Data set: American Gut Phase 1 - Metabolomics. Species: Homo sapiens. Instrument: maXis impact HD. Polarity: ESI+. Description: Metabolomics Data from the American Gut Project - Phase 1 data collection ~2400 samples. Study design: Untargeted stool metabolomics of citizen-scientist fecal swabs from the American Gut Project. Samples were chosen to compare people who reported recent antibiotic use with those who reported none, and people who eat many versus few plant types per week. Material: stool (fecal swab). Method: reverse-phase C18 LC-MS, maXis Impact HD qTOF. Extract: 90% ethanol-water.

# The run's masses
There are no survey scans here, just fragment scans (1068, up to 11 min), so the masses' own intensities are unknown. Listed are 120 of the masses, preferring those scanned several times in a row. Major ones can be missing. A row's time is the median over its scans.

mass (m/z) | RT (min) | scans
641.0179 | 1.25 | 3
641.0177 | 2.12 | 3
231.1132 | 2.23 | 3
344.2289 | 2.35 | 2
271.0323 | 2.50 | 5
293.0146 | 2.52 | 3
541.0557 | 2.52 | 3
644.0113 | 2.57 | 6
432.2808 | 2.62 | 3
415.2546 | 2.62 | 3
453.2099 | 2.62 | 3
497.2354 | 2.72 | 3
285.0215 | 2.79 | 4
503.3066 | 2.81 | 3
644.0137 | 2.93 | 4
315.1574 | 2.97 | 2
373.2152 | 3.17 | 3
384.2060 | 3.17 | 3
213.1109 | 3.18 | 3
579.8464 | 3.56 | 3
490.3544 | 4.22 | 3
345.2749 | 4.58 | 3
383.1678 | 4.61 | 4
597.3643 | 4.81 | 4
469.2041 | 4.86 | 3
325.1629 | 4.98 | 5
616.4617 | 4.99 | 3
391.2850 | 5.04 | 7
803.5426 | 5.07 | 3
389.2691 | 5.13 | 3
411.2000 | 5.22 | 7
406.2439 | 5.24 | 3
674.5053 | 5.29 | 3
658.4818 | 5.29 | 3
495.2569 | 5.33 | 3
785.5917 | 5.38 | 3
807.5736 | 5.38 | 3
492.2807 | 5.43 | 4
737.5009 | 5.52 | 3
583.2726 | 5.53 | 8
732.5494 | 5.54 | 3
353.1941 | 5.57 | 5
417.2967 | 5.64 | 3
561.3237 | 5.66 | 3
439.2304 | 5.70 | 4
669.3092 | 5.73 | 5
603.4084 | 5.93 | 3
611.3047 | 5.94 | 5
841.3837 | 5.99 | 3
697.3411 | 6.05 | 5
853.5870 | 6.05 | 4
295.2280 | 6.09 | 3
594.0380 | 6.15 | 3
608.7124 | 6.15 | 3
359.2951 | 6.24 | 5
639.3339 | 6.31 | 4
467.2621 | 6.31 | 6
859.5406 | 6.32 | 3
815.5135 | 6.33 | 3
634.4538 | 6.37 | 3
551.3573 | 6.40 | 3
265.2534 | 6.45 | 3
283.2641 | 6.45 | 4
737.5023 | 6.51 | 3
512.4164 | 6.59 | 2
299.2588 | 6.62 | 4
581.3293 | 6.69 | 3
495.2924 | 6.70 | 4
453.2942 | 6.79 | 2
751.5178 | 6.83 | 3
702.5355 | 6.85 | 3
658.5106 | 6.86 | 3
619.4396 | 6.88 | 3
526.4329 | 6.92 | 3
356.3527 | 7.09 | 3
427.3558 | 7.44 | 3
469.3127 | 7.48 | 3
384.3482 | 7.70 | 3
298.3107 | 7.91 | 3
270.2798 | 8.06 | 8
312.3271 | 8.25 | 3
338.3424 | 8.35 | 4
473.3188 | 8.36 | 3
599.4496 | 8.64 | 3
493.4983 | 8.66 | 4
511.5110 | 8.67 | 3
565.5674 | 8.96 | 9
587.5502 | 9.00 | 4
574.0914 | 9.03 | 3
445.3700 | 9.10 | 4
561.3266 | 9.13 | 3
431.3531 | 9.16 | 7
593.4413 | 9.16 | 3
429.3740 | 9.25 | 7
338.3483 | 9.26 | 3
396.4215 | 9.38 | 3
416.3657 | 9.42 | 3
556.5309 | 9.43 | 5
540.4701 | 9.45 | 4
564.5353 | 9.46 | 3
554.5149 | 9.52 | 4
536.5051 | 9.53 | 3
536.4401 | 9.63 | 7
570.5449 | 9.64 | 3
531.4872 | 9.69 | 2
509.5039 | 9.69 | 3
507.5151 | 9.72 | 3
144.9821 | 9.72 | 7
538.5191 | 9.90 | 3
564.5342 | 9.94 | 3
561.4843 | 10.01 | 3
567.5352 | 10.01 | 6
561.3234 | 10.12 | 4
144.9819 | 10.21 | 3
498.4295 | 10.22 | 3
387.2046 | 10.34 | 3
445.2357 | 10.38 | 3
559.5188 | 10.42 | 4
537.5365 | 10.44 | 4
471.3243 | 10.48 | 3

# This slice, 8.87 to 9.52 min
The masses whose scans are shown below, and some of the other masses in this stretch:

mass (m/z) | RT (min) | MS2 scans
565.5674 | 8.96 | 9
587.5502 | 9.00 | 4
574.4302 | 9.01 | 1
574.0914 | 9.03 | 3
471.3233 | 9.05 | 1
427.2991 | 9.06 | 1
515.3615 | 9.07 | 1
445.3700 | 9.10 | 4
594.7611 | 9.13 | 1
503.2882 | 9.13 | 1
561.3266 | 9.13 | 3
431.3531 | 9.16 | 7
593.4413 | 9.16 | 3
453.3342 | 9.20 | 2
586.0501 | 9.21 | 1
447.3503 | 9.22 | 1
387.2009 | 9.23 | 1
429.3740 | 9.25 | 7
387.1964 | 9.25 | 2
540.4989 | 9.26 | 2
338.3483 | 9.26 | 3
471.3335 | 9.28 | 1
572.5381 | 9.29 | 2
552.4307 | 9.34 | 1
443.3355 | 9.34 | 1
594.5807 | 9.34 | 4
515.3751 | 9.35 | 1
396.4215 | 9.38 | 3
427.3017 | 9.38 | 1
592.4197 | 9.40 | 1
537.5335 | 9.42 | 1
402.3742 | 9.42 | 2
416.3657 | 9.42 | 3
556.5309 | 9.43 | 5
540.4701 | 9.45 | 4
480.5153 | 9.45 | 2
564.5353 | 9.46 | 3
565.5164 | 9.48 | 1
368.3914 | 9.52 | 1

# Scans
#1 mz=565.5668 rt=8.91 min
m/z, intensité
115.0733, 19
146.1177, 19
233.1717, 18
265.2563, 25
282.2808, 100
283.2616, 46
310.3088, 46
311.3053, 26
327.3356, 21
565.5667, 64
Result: Tentative composition C36H73N2O2+. This scan alone may not settle the call.

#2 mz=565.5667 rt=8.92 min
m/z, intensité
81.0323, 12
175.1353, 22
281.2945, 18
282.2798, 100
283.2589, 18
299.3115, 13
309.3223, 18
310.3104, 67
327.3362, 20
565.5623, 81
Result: Tentative composition C36H73N2O2+. (p = 0.80).
Possible structures for C36H72N2O2 [M+H]+ (probability):
  0.32 N-[2-(hexadecanoylamino)ethyl]octadecanamide, CCCCCCCCCCCCCCCCCC(=O)NCCNC(=O)CCCCCCCCCCCCCCC
  0.12 N-[4-(hexadecanoylamino)butyl]hexadecanamide, CCCCCCCCCCCCCCCC(=O)NCCCCNC(=O)CCCCCCCCCCCCCCC
  0.05 2-[2-(octadecanoylamino)ethyl]hexadecanamide, CCCCCCCCCCCCCCCCCC(=O)NCCC(CCCCCCCCCCCCCC)C(N)=O
  0.51 none of these
Annotated peaks:
  565.5623 C36H73N2O2+ (precursor)
  327.3362 C20H43N2O+
  310.3104 C20H40NO+
  282.2798 C18H36NO+
  281.2945 C18H37N2+
  175.1353 C12H17N+•
  81.0323 C5H5O+

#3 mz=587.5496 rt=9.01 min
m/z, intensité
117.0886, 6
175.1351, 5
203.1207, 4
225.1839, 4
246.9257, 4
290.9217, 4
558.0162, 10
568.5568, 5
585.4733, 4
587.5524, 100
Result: No formula scored well. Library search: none.

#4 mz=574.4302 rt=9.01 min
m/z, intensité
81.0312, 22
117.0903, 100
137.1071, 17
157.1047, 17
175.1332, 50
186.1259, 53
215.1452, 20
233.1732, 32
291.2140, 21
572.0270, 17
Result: Tentative composition C31H60NO8+.

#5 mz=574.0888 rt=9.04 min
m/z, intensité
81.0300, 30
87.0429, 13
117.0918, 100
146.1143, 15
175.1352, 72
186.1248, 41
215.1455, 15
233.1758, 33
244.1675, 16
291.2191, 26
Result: Fragments with one fitting formula: 117.0918 C6H13O2+, 87.0429 C4H7O2+. No formula scored well. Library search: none.

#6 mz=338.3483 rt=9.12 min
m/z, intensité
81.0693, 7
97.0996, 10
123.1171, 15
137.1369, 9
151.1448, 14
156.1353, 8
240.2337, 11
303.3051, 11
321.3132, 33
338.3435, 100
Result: Fragments with one fitting formula: 123.1171 C9H15+, 81.0693 C6H9+. No formula scored well. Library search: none.

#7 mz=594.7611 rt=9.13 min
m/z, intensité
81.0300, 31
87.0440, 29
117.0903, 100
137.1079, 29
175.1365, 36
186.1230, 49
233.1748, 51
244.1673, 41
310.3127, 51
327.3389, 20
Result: Fragments with one fitting formula: 137.1079 C8H13N2+, 87.0440 C4H7O2+. No formula scored well. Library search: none.

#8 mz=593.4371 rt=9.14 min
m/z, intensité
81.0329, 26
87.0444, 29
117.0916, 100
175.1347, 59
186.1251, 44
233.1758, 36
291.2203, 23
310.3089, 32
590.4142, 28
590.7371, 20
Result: Tentatively the lipid HexCer 24:1;O3 (C30H57NO9, [M+NH4]+). This scan alone may not settle the call. (p = 0.69).
Annotated peaks:
  310.3089 C20H40NO+
  291.2203 C18H29NO2+•
  233.1758 C15H23NO+•
  175.1347 C12H17N+•
  117.0916 C6H13O2+
  87.0444 C4H7O2+
  81.0329 C5H5O+

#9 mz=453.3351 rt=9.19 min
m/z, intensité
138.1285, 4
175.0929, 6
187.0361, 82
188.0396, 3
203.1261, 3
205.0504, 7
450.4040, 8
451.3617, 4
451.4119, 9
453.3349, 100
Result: The ion is C30H45O3+. This scan alone may not settle the call.

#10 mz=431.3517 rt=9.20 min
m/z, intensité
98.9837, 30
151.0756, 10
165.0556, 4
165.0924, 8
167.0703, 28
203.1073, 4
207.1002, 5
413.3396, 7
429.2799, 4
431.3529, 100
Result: Tentative composition C28H47O3+. This scan alone may not settle the call.

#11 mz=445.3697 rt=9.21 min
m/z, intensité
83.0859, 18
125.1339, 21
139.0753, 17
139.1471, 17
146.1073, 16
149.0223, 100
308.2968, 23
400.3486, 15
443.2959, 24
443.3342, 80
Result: Tentative composition C29H49O3+. This scan alone may not settle the call.

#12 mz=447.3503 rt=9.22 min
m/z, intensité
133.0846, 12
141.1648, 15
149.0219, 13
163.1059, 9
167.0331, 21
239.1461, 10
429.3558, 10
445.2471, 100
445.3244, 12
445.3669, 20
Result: No formula scored well. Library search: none.

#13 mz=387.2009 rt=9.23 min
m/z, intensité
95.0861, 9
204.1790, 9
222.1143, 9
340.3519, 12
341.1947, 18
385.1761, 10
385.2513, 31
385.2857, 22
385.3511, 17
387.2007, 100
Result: Mass differences fit CH2O2 to 341.1947. Fragments with one fitting formula: 95.0861 C7H11+. No formula scored well. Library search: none.

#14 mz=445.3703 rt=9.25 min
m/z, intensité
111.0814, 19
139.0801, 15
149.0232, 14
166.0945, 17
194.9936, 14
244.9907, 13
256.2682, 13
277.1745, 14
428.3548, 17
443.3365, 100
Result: Tentative composition C29H49O3+. This scan alone may not settle the call.

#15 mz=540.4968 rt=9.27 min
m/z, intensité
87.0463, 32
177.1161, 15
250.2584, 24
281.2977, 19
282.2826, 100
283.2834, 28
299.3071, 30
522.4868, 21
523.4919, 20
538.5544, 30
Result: Tentative composition C33H66NO4+. Much of the strong signal is not assigned to this ion.

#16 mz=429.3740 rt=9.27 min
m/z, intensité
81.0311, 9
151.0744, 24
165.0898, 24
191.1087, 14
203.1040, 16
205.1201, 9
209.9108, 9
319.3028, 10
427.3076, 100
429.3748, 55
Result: The ion is C29H49O2+. This scan alone may not settle the call.

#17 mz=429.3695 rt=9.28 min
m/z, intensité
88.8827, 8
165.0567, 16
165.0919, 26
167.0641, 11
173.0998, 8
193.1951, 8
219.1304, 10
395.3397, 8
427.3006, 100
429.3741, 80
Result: The ion is C29H49O2+. This scan alone may not settle the call.

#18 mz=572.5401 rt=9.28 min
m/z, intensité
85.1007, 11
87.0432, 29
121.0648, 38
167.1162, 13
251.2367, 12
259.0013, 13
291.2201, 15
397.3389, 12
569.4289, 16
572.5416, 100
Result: Tentative composition C38H70NO2+.

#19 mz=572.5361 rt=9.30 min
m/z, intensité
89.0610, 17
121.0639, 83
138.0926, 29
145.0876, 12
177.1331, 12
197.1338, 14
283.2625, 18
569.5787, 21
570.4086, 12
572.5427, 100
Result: No formula scored well. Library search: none.

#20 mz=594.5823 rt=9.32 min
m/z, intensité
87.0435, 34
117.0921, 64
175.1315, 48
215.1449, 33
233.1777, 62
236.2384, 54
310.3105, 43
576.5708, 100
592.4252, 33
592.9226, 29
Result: Tentative composition C38H76NO3+.

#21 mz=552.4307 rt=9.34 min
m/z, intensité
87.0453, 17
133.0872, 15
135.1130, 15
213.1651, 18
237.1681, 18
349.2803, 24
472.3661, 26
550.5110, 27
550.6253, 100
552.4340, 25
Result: No formula scored well. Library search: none.

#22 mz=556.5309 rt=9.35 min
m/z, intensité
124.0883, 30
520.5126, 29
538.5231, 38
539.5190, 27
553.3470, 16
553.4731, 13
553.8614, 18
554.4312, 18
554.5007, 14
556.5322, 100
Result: The ion is C34H70NO4+. This scan alone may not settle the call.

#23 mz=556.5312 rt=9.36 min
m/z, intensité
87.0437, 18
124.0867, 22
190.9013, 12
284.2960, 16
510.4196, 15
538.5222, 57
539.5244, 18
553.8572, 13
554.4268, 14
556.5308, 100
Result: Tentative composition C34H70NO4+.

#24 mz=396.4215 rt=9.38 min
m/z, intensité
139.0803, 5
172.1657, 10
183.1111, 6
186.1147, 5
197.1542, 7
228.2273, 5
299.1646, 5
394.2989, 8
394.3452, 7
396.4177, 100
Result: Tentative composition C26H54NO+. This scan alone may not settle the call.

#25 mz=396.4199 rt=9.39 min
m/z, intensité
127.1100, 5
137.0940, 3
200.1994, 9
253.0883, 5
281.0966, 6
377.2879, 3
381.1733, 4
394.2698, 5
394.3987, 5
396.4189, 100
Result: Tentative composition C26H54NO+. This scan alone may not settle the call.

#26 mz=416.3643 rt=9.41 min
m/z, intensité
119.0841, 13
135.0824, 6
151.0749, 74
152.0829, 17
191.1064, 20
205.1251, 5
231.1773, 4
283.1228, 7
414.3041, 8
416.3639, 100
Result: Formula candidates: C24H51NO2P+, score 0.08. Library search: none.

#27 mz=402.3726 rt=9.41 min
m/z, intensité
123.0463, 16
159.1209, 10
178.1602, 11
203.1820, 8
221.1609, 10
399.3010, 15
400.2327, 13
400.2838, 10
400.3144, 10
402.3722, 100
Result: Tentative composition C27H48NO+. This scan alone may not settle the call.

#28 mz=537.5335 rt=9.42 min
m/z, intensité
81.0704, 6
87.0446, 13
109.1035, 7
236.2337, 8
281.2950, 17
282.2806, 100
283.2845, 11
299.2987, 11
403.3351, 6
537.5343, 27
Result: The ion is C34H69N2O2+. This scan alone may not settle the call.

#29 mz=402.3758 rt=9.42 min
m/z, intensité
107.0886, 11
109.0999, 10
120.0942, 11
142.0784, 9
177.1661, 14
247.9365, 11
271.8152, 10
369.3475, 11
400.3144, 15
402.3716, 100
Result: Tentative composition C27H48NO+. This scan alone may not settle the call.

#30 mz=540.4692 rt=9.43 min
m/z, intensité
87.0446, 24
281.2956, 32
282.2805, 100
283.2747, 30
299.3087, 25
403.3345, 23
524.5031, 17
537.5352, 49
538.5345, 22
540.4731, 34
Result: Fragments with one fitting formula: 87.0446 C4H7O2+. No formula scored well. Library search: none.

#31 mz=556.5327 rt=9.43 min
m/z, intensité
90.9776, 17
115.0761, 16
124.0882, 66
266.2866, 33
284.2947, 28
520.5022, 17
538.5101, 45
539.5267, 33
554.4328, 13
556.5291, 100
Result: The ion is C34H70NO4+. This scan alone may not settle the call.

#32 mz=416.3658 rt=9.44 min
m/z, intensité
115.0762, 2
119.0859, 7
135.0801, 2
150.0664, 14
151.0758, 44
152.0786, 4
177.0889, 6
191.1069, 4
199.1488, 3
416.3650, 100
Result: Fragments with one fitting formula: 151.0758 C9H11O2+, 119.0859 C9H11+. No formula scored well. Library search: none.

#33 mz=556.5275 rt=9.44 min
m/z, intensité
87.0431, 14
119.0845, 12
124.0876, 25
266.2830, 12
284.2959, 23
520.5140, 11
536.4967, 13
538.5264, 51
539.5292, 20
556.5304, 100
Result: The ion is C34H70NO4+. This scan alone may not settle the call.

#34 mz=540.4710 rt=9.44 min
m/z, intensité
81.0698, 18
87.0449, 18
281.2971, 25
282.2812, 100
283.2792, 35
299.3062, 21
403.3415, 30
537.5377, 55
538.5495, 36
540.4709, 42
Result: Tentative composition C34H63NNaO2+. This ion alone may not settle the call.

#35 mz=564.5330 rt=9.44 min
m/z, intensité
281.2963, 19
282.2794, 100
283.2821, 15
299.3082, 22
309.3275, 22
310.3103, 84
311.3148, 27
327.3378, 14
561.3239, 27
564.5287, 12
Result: Likely the lipid Cer 36:2;O2 (C36H69NO3, [M+H]+). (p = 0.79).
Annotated peaks:
  564.5287 C36H70NO3+ (precursor)
  310.3103 C20H40NO+
  282.2794 C18H36NO+

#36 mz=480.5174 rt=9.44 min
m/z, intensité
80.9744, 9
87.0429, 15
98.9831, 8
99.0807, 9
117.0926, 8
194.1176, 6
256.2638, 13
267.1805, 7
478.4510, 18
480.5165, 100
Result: Fragments with one fitting formula: 99.0807 C6H11O+, 87.0429 C4H7O2+. No formula scored well. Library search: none.

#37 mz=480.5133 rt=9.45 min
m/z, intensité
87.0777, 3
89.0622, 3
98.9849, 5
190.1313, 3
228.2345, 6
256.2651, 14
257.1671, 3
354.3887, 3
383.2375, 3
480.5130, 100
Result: Tentative composition C32H66NO+. This scan alone may not settle the call.

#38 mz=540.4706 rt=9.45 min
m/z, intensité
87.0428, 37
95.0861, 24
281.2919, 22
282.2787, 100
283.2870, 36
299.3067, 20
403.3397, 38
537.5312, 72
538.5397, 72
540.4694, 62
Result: Fragments with one fitting formula: 95.0861 C7H11+. No formula scored well. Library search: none.

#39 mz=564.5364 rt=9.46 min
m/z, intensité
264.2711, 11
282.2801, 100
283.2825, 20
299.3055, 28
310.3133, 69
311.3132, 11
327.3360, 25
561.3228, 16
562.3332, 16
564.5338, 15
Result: Likely the lipid Cer 36:2;O2 (C36H69NO3, [M+H]+).

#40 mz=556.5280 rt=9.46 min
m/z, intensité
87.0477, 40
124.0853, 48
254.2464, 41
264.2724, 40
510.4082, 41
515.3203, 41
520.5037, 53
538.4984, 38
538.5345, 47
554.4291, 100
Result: The ion is C34H70NO4+. This scan alone may not settle the call. Much of the strong signal is not assigned to this ion.

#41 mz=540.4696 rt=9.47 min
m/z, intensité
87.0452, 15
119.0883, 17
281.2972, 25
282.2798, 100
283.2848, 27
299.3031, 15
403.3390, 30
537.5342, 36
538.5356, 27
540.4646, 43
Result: No formula scored well. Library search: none.

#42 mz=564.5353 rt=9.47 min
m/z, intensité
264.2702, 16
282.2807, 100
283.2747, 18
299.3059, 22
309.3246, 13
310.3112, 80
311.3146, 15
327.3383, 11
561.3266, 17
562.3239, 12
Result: Tentative composition C36H70NO3+.

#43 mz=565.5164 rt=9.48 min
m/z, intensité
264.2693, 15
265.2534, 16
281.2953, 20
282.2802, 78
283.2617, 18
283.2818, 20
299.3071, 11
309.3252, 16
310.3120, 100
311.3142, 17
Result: The ion is C36H69O4+. This scan alone may not settle the call. Much of the strong signal is not assigned to this ion.

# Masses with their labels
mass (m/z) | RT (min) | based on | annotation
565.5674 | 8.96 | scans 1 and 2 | tentatively C36H73N2O2+
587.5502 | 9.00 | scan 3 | no label
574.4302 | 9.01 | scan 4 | tentatively C31H60NO8+
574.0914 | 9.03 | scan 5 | no label
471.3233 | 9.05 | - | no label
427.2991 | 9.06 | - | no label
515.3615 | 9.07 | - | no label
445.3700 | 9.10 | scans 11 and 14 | tentatively C29H49O3+
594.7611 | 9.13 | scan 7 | no label
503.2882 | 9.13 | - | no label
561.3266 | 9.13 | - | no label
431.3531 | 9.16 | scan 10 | tentatively C28H47O3+
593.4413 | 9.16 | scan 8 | tentatively HexCer 24:1;O3, C30H57NO9 [M+NH4]+
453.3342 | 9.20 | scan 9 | probably C30H45O3+
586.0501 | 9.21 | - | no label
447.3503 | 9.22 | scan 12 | no label
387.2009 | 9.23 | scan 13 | no label
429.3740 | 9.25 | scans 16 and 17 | probably C29H49O2+
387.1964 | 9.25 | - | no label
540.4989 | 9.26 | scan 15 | tentatively C33H66NO4+ (the spectrum may be mixed)
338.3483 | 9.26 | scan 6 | no label
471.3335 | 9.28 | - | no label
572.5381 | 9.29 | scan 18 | tentatively C38H70NO2+
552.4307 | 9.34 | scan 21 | no label
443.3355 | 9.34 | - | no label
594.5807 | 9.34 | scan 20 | tentatively C38H76NO3+
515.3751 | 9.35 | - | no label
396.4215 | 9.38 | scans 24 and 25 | tentatively C26H54NO+
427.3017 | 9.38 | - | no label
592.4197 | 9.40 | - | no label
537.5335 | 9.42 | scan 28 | probably C34H69N2O2+
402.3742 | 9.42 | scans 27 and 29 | tentatively C27H48NO+
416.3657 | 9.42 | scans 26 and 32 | no label
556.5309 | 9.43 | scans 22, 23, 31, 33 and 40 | probably C34H70NO4+
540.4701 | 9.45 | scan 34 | tentatively C34H63NNaO2+
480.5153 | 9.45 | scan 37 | tentatively C32H66NO+
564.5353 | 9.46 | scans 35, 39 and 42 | likely Cer 36:2;O2, C36H69NO3 [M+H]+
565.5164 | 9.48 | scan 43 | probably C36H69O4+ (the spectrum may be mixed)
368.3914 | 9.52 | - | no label